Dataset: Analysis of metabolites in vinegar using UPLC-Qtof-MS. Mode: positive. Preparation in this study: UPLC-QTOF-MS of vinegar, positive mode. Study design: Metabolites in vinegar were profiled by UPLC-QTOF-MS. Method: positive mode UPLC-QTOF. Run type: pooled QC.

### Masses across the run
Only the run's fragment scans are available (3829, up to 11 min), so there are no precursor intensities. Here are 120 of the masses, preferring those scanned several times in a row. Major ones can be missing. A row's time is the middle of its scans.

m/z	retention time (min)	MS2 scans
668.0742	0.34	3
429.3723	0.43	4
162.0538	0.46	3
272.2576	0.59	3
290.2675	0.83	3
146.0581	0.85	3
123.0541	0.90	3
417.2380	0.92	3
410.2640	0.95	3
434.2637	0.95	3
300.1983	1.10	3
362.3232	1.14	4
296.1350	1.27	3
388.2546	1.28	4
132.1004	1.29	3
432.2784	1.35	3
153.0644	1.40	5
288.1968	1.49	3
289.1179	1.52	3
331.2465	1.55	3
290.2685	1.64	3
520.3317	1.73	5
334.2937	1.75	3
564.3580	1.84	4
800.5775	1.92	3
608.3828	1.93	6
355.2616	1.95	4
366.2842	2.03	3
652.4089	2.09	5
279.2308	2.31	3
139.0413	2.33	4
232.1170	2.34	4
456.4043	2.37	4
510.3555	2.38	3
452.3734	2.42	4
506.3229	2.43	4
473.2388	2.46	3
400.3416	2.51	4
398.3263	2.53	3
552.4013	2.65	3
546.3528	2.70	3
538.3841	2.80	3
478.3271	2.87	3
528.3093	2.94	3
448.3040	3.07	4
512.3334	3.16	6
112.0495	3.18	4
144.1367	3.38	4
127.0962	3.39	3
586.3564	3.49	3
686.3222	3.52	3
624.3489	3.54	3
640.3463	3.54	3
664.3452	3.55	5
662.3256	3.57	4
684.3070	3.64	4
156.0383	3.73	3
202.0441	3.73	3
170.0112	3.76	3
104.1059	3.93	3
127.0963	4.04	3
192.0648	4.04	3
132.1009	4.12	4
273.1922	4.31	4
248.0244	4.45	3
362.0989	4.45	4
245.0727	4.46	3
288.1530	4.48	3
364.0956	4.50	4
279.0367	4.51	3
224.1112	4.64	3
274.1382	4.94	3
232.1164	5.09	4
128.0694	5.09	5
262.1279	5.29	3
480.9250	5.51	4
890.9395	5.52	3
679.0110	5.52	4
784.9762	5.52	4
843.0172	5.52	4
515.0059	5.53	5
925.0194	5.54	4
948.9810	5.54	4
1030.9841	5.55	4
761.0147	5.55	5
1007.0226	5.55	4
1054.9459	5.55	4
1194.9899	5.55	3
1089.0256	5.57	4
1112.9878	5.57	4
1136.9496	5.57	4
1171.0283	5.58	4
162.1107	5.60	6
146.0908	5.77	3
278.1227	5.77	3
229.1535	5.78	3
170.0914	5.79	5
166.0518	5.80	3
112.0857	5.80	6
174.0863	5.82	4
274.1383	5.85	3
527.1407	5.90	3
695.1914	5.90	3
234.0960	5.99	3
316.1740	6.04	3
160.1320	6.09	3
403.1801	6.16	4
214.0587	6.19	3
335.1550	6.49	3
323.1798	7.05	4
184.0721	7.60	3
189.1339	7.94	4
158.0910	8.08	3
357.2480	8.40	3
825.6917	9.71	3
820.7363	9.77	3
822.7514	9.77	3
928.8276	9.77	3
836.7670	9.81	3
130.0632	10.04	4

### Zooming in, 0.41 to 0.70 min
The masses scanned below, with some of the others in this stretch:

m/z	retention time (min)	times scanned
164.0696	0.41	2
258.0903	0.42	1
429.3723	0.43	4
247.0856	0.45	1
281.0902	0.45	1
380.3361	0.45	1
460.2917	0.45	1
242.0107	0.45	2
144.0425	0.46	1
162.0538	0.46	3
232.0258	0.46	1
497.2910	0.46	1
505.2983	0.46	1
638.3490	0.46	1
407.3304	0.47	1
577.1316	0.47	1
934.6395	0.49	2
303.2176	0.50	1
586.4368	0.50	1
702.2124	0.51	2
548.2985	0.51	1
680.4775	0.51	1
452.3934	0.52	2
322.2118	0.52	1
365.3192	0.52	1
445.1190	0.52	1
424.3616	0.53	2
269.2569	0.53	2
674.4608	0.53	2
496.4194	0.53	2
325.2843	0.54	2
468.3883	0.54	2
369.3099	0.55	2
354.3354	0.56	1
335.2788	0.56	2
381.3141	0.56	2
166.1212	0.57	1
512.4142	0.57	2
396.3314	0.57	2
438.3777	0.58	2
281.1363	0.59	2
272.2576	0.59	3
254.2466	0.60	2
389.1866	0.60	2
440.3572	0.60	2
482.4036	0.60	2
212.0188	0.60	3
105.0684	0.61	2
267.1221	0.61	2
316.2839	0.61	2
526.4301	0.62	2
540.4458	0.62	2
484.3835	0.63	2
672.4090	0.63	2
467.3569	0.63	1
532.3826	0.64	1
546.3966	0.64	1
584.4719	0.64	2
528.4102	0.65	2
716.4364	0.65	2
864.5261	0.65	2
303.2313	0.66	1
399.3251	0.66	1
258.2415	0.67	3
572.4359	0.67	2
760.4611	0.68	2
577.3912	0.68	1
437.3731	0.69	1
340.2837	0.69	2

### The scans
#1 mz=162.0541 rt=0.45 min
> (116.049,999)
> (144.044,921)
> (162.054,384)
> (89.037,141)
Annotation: Likely formula C9H7NO2 ([M+H]+, ion C9H8NO2+). Confidence 0.99.
Structure candidates for C9H7NO2 [M+H]+, most likely first: 2,8-Quinolinediol, O=c1ccc2cccc(O)c2[nH]1 0.37; 1,5-isoquinolinediol, O=c1[nH]ccc2c(O)cccc12 0.12; 3-hydroxy-1H-quinolin-2-one, O=c1[nH]c2ccccc2cc1O 0.04; not listed 0.47
Assigned peaks: 89.037: C7H5+ (C2H3NO2 lost); 116.049: C8H6N+ (CH2O2 lost); 144.044: C9H6NO+ (H2O lost); 162.054: precursor

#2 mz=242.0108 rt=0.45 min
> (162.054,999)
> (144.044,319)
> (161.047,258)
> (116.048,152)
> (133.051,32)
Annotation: Likely formula C9H7NO5S ([M+H]+, ion C9H8NO5S+). Confidence 0.98.
Structure candidates for C9H7NO5S [M+H]+, most likely first: (2-oxo-1H-quinolin-8-yl) hydrogen sulfate, O=c1ccc2cccc(OS(=O)(=O)O)c2[nH]1 0.24; (8-hydroxyquinolin-5-yl) hydrogen sulfate, O=S(=O)(O)Oc1ccc(O)c2ncccc12 0.10; 2,8-Quinolinediol 2-sulfate, O=S(=O)(O)Oc1ccc2cccc(O)c2n1 0.03; not listed 0.63
Assigned peaks: 116.048: C8H6N+ (CH2O5S lost); 144.044: C9H6NO+ (H2O4S lost); 162.054: C9H8NO2+ (SO3 lost)

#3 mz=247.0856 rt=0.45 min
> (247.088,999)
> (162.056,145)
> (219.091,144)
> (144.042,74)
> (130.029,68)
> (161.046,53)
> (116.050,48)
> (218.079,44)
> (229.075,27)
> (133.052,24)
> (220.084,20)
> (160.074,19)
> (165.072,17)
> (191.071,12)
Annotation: Best ion formula, uncertain: C16H11N2O+. Confidence 0.51.
Assigned peaks: 116.050: C8H6N+ (C8H5NO lost); 144.042: C9H6NO+ (C7H5N lost); 219.091: C15H11N2+ (CO lost); 229.075: C16H9N2+ (H2O lost); 247.088: precursor

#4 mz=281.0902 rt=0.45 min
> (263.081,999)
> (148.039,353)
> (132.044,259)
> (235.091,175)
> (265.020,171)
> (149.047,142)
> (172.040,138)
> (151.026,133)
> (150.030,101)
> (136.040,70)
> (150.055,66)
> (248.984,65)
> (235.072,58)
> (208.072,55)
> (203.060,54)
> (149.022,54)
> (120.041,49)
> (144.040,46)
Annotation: Likely formula C16H12N2O3 ([M+H]+, ion C16H13N2O3+). Confidence 0.92.
Assigned peaks: 132.044: C8H6NO+ (C8H7NO2 lost); 136.040: C7H6NO2+ (C9H7NO lost); 148.039: C8H6NO2+ (C8H7NO lost); 149.022: C8H5O3+ (C8H8N2 lost); 150.055: C8H8NO2+ (C8H5NO lost); 172.040: C10H6NO2+ (C6H7NO lost); 263.081: C16H11N2O2+ (H2O lost)

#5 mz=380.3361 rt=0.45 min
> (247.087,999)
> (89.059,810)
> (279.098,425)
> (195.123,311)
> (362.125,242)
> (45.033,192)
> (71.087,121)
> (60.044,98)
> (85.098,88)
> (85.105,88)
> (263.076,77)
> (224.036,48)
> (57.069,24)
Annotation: Best ion formula, uncertain: C20H46NO5+. Much of the strong signal is not assigned to this ion.

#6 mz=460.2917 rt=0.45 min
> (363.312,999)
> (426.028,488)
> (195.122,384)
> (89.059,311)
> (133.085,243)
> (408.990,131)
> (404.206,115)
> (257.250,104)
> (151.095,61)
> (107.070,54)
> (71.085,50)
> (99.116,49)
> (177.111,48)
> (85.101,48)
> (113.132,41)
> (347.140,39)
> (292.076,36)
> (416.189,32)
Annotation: Likely CCCCCCCCCCCCOCCOCCOCCOCCOS(=O)(=O)O or a close isomer (C20H42O8S, [M+NH4]+). Confidence 0.72.
Assigned peaks: 71.085: C5H11+; 85.101: C6H13+; 89.059: C4H9O2+; 99.116: C7H15+; 107.070: C4H11O3+; 113.132: C8H17+; 133.085: C6H13O3+; 151.095: C6H15O4+; 177.111: C8H17O4+; 195.122: C8H19O5+; 363.312: C20H43O5+ (H3NO3S lost)

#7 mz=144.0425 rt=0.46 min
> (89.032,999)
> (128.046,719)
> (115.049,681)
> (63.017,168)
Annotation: Best ion formula, uncertain: C9H6NO+. Another ion of the same compound would help confirm this.

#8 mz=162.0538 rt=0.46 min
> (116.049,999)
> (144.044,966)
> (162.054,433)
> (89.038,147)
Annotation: Likely formula C9H7NO2 ([M+H]+, ion C9H8NO2+). Confidence 0.99.
Structure candidates for C9H7NO2 [M+H]+, most likely first: 2,8-Quinolinediol, O=c1ccc2cccc(O)c2[nH]1 0.34; 1,5-isoquinolinediol, O=c1[nH]ccc2c(O)cccc12 0.07; 3-hydroxy-1H-quinolin-2-one, O=c1[nH]c2ccccc2cc1O 0.04; not listed 0.55
Assigned peaks: 89.038: C7H5+ (C2H3NO2 lost); 116.049: C8H6N+ (CH2O2 lost); 144.044: C9H6NO+ (H2O lost); 162.054: precursor

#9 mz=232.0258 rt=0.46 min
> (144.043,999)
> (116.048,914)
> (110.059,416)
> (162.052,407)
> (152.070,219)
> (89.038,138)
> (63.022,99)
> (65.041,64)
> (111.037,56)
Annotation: Level 4: C8H9NO5S | [M+H]+.
Assigned peaks: 63.022: C5H3+ (C3H7NO5S lost); 89.038: C7H5+ (CH5NO5S lost); 110.059: C6H8NO+ (C2H2O4S lost); 116.048: C8H6N+; 152.070: C8H10NO2+ (SO3 lost)

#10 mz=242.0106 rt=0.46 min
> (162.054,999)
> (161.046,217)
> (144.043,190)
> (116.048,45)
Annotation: Likely formula C9H7NO5S ([M+H]+, ion C9H8NO5S+). Confidence 0.98.
Structure candidates for C9H7NO5S [M+H]+, most likely first: (2-oxo-1H-quinolin-8-yl) hydrogen sulfate, O=c1ccc2cccc(OS(=O)(=O)O)c2[nH]1 0.24; (8-hydroxyquinolin-5-yl) hydrogen sulfate, O=S(=O)(O)Oc1ccc(O)c2ncccc12 0.10; 2,8-Quinolinediol 2-sulfate, O=S(=O)(O)Oc1ccc2cccc(O)c2n1 0.03; not listed 0.63
Assigned peaks: 116.048: C8H6N+ (CH2O5S lost); 144.043: C9H6NO+ (H2O4S lost); 162.054: C9H8NO2+ (SO3 lost)

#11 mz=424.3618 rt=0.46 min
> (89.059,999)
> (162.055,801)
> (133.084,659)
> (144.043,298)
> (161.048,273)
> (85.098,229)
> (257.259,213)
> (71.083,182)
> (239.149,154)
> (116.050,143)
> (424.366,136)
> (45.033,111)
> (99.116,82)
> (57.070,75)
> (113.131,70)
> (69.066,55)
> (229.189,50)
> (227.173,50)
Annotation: Best ion formula, uncertain: C22H50NO6+.

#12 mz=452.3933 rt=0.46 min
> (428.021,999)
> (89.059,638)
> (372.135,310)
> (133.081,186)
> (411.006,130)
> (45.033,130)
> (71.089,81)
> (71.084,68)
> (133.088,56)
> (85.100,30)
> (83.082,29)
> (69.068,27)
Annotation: Composition C24H54NO6+; not identified further. This scan alone may not settle the call. Much of the strong signal is not assigned to this ion.

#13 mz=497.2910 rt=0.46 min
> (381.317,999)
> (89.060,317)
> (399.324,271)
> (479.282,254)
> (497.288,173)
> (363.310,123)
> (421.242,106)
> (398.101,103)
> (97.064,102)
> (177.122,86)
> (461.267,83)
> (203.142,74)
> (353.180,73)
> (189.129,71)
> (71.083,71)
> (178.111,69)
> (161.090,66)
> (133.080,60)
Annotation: Likely formula C27H44O6S ([M+H]+, ion C27H45O6S+). Confidence 0.71. Class: Steroids and steroid derivatives.
Assigned peaks: 97.064: C6H9O+; 203.142: C14H19O+; 353.180: C19H29O4S+ (C8H16O2 lost); 381.317: C24H45OS+ (C3O5 lost); 399.324: C27H43O2+ (H2O4S lost); 421.242: C24H37O4S+ (C3H8O2 lost); 461.267: C27H41O4S+ (2 H2O lost); 479.282: C27H43O5S+ (H2O lost); 497.288: precursor

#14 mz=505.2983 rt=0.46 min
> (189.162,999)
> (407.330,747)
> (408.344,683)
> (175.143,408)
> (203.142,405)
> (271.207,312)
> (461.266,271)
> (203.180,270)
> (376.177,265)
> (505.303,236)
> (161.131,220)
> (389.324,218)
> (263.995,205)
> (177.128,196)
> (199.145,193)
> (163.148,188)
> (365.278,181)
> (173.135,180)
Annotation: By mass alone: 163.148 C12H19+.

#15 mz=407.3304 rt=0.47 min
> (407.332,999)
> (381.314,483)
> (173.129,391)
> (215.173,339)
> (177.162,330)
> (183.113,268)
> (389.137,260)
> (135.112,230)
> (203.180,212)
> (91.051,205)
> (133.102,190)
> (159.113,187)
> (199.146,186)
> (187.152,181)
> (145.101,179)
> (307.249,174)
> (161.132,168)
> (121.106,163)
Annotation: Not annotated.

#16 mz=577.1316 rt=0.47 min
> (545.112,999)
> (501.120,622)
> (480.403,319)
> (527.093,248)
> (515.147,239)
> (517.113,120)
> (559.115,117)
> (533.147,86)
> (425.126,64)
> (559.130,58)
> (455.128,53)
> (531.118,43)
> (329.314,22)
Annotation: Best ion formula, uncertain: C30H25O12+. Confidence 0.55.
Assigned peaks: 425.126: C23H21O8+ (C7H4O4 lost); 501.120: C28H21O9+ (C2H4O3 lost); 517.113: C28H21O10+ (C2H4O2 lost); 527.093: C29H19O10+; 533.147: C29H25O10+ (CO2 lost); 545.112: C29H21O11+ (CH4O lost); 559.115: C30H23O11+ (H2O lost)

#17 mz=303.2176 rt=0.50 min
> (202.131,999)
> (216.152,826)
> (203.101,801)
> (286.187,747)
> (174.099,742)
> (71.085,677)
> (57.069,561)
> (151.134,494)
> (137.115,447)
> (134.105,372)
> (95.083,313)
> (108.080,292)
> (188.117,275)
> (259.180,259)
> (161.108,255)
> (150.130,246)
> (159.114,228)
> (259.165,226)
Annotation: By mass alone: 71.085 C5H11+, 57.069 C4H9+.

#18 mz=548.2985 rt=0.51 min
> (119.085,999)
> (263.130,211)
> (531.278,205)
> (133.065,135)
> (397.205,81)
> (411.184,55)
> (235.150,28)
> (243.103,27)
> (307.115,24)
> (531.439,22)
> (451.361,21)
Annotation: Best ion formula, uncertain: C33H42NO6+. Confidence 0.90.
Assigned peaks: 119.085: C9H11+; 133.065: C9H9O+; 531.278: C33H39O6+ (NH3 lost)

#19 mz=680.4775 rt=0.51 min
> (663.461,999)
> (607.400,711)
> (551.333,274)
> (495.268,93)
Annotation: Ranked ion formulas (unconfirmed): C35H71NO9P+ 0.08.

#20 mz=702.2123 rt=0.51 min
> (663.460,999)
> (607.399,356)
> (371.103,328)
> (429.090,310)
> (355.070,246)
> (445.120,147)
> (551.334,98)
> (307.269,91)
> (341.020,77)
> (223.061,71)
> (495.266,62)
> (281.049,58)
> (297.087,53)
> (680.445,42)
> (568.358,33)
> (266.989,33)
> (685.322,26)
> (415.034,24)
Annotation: Reads as siloxane background ion. This scan alone may not settle the call. Confidence 0.93.

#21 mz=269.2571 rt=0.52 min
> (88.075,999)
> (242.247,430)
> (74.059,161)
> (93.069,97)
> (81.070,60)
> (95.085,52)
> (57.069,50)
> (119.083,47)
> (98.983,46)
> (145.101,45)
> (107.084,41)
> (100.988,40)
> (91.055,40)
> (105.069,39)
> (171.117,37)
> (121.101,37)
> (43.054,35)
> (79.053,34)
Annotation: Losses from the precursor: HCN to 242.247. By mass alone: 88.075 C4H10NO+, 74.059 C3H8NO+, 57.069 C4H9+. Ranked ion formulas (unconfirmed): C16H33N2O+ 0.31.

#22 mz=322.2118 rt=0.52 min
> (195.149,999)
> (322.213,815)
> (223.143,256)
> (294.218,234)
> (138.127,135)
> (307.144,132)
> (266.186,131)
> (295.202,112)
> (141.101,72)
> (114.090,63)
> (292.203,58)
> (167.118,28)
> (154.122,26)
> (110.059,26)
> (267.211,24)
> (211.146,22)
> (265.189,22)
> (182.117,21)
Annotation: Losses from the precursor: HCN to 295.202, CO to 294.218. Ranked ion formulas (unconfirmed): C17H28N3O3+ 0.46.

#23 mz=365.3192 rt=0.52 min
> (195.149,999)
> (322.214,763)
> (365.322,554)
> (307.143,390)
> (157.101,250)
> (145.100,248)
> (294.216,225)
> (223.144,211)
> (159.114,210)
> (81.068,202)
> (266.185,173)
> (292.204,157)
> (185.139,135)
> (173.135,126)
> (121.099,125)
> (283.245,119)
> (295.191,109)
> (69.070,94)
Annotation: By mass alone: 69.070 C5H9+.

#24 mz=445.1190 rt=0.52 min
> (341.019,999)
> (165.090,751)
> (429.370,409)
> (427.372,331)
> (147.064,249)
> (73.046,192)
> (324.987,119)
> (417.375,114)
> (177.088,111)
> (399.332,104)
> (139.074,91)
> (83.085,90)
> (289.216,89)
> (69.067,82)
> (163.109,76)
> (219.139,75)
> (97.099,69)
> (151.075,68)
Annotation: By mass alone: 97.099 C7H13+, 83.085 C6H11+.

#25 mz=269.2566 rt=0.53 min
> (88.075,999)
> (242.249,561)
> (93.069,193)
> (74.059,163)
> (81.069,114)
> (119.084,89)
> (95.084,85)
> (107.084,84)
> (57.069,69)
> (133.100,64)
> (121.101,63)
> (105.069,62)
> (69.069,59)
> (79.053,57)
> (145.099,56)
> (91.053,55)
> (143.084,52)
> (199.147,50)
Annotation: Ranked ion formulas (unconfirmed): C16H33N2O+ 0.88. If right, neutral C16H32N2O, [M+H]+. Assuming C16H33N2O+: assigned product ions: 242.249 C15H32NO+, 145.099 C11H13+, 133.100 C10H13+, 121.101 C9H13+, 119.084 C9H11+, 107.084 C8H11+, 105.069 C8H9+, 95.084 C7H11+, 93.069 C7H9+, 91.053 C7H7+, 88.075 C4H10NO+, 81.069 C6H9+, 79.053 C6H7+, 74.059 C3H8NO+, 69.069 C5H9+, 57.069 C4H9+.

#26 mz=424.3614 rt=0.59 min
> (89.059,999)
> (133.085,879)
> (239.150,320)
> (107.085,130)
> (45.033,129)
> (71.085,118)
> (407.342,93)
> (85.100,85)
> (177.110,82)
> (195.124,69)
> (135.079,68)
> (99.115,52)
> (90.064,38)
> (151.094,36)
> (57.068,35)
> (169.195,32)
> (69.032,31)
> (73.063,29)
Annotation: Likely Laureth-5, CCCCCCCCCCCCOCCOCCOCCOCCOCCO or a close isomer (C22H46O6, [M+NH4]+). Confidence 0.79.
Assigned peaks: 45.033: C2H5O+; 71.085: C5H11+; 85.100: C6H13+; 99.115: C7H15+; 107.085: C8H11+; 135.079: C9H11O+; 239.150: C10H23O6+ (C12H27N lost)

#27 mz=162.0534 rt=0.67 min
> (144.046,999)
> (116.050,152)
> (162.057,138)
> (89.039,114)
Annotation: Likely formula C9H7NO2 ([M+H]+, ion C9H8NO2+). Confidence 1.00.
Structure candidates for C9H7NO2 [M+H]+, most likely first: 2,4-Quinolinediol, Oc1cc(O)c2ccccc2n1 0.22; 2,8-Quinolinediol, O=c1ccc2cccc(O)c2[nH]1 0.06; quinoline-2,6-diol, Oc1ccc2nc(O)ccc2c1 0.04; 7-hydroxy-1H-quinolin-2-one, O=c1ccc2ccc(O)cc2[nH]1 0.04; not listed 0.64
Assigned peaks: 89.039: C7H5+ (C2H3NO2 lost); 116.050: C8H6N+ (CH2O2 lost); 144.046: C9H6NO+ (H2O lost)

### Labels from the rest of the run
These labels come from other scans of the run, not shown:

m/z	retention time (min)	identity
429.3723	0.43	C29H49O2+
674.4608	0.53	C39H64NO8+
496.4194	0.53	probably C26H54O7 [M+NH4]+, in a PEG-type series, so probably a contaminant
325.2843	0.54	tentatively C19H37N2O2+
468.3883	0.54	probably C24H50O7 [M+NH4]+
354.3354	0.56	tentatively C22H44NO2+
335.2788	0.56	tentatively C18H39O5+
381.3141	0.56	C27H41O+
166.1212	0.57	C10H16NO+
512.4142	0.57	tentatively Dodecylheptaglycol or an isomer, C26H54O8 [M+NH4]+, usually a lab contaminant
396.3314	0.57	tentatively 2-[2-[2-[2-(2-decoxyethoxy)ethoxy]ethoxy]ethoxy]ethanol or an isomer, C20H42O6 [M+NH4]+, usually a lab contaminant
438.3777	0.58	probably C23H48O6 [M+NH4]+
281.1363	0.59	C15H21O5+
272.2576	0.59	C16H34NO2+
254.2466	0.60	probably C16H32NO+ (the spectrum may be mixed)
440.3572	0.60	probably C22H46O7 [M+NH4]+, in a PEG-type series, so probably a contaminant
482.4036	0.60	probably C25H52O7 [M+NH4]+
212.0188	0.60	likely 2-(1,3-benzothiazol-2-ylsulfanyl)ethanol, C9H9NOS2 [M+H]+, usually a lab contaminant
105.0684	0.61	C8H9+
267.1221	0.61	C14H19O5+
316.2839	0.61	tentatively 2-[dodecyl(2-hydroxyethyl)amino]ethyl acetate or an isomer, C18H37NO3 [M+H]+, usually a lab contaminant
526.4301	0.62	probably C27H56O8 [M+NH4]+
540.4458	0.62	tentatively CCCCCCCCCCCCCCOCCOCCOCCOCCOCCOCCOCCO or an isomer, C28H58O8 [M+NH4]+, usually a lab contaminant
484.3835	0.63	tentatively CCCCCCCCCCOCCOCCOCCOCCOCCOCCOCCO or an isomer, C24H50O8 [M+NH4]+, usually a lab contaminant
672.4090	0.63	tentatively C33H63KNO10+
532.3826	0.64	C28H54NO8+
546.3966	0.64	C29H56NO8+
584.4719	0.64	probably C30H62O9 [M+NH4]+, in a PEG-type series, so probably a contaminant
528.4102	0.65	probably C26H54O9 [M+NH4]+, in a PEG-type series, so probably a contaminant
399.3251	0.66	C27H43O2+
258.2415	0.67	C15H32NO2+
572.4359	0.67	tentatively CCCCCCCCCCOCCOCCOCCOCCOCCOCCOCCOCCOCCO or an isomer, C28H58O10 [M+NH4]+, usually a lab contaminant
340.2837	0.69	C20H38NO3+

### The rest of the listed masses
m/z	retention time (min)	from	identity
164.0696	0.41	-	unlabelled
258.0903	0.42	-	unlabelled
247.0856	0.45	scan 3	tentatively C16H11N2O+
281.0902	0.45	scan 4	probably C16H12N2O3 [M+H]+
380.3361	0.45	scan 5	tentatively C20H46NO5+ (the spectrum may be mixed)
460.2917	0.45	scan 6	likely CCCCCCCCCCCCOCCOCCOCCOCCOS(=O)(=O)O or an isomer, C20H42O8S [M+NH4]+, usually a lab contaminant
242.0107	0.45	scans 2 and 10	probably C9H7NO5S [M+H]+
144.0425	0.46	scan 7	tentatively C9H6NO+
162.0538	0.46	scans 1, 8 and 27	probably C9H7NO2 [M+H]+
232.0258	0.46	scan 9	probably C8H9NO5S [M+H]+
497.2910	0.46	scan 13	probably C27H44O6S [M+H]+
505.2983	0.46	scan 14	unlabelled
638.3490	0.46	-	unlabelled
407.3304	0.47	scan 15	unlabelled
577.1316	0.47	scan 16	tentatively C30H25O12+
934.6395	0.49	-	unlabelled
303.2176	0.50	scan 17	unlabelled
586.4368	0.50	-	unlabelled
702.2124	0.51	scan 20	probably a siloxane background ion
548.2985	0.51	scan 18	tentatively C33H42NO6+
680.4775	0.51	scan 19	unlabelled
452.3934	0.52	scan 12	probably C24H54NO6+ (the spectrum may be mixed), in a PEG-type series, so probably a contaminant
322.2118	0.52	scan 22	unlabelled
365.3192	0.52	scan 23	unlabelled
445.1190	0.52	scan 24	unlabelled
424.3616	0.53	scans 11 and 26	likely Laureth-5 or an isomer, C22H46O6 [M+NH4]+, usually a lab contaminant
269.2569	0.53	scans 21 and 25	unlabelled
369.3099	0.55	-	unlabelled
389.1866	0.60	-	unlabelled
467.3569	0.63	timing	probably [M+H]+ of the molecule that gives 484.3835 (tentatively CCCCCCCCCCOCCOCCOCCOCCOCCOCCOCCO or an isomer), usually a lab contaminant
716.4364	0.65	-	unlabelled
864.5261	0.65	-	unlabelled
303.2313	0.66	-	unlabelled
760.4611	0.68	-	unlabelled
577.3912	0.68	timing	probably [M+Na]+ of the molecule that gives 572.4359 (tentatively CCCCCCCCCCOCCOCCOCCOCCOCCOCCOCCOCCOCCO or an isomer), usually a lab contaminant
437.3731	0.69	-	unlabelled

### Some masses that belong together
- At 0.63 min, 2 masses probably come from one molecule, tentatively CCCCCCCCCCOCCOCCOCCOCCOCCOCCOCCO or an isomer (C24H50O8), usually a lab contaminant: 484.3835 [M+NH4]+ and 467.3569 [M+H]+.
- At 0.67 min, 2 masses probably come from one molecule, tentatively CCCCCCCCCCOCCOCCOCCOCCOCCOCCOCCOCCOCCO or an isomer (C28H58O10), usually a lab contaminant: 572.4359 [M+NH4]+ and 577.3912 [M+Na]+.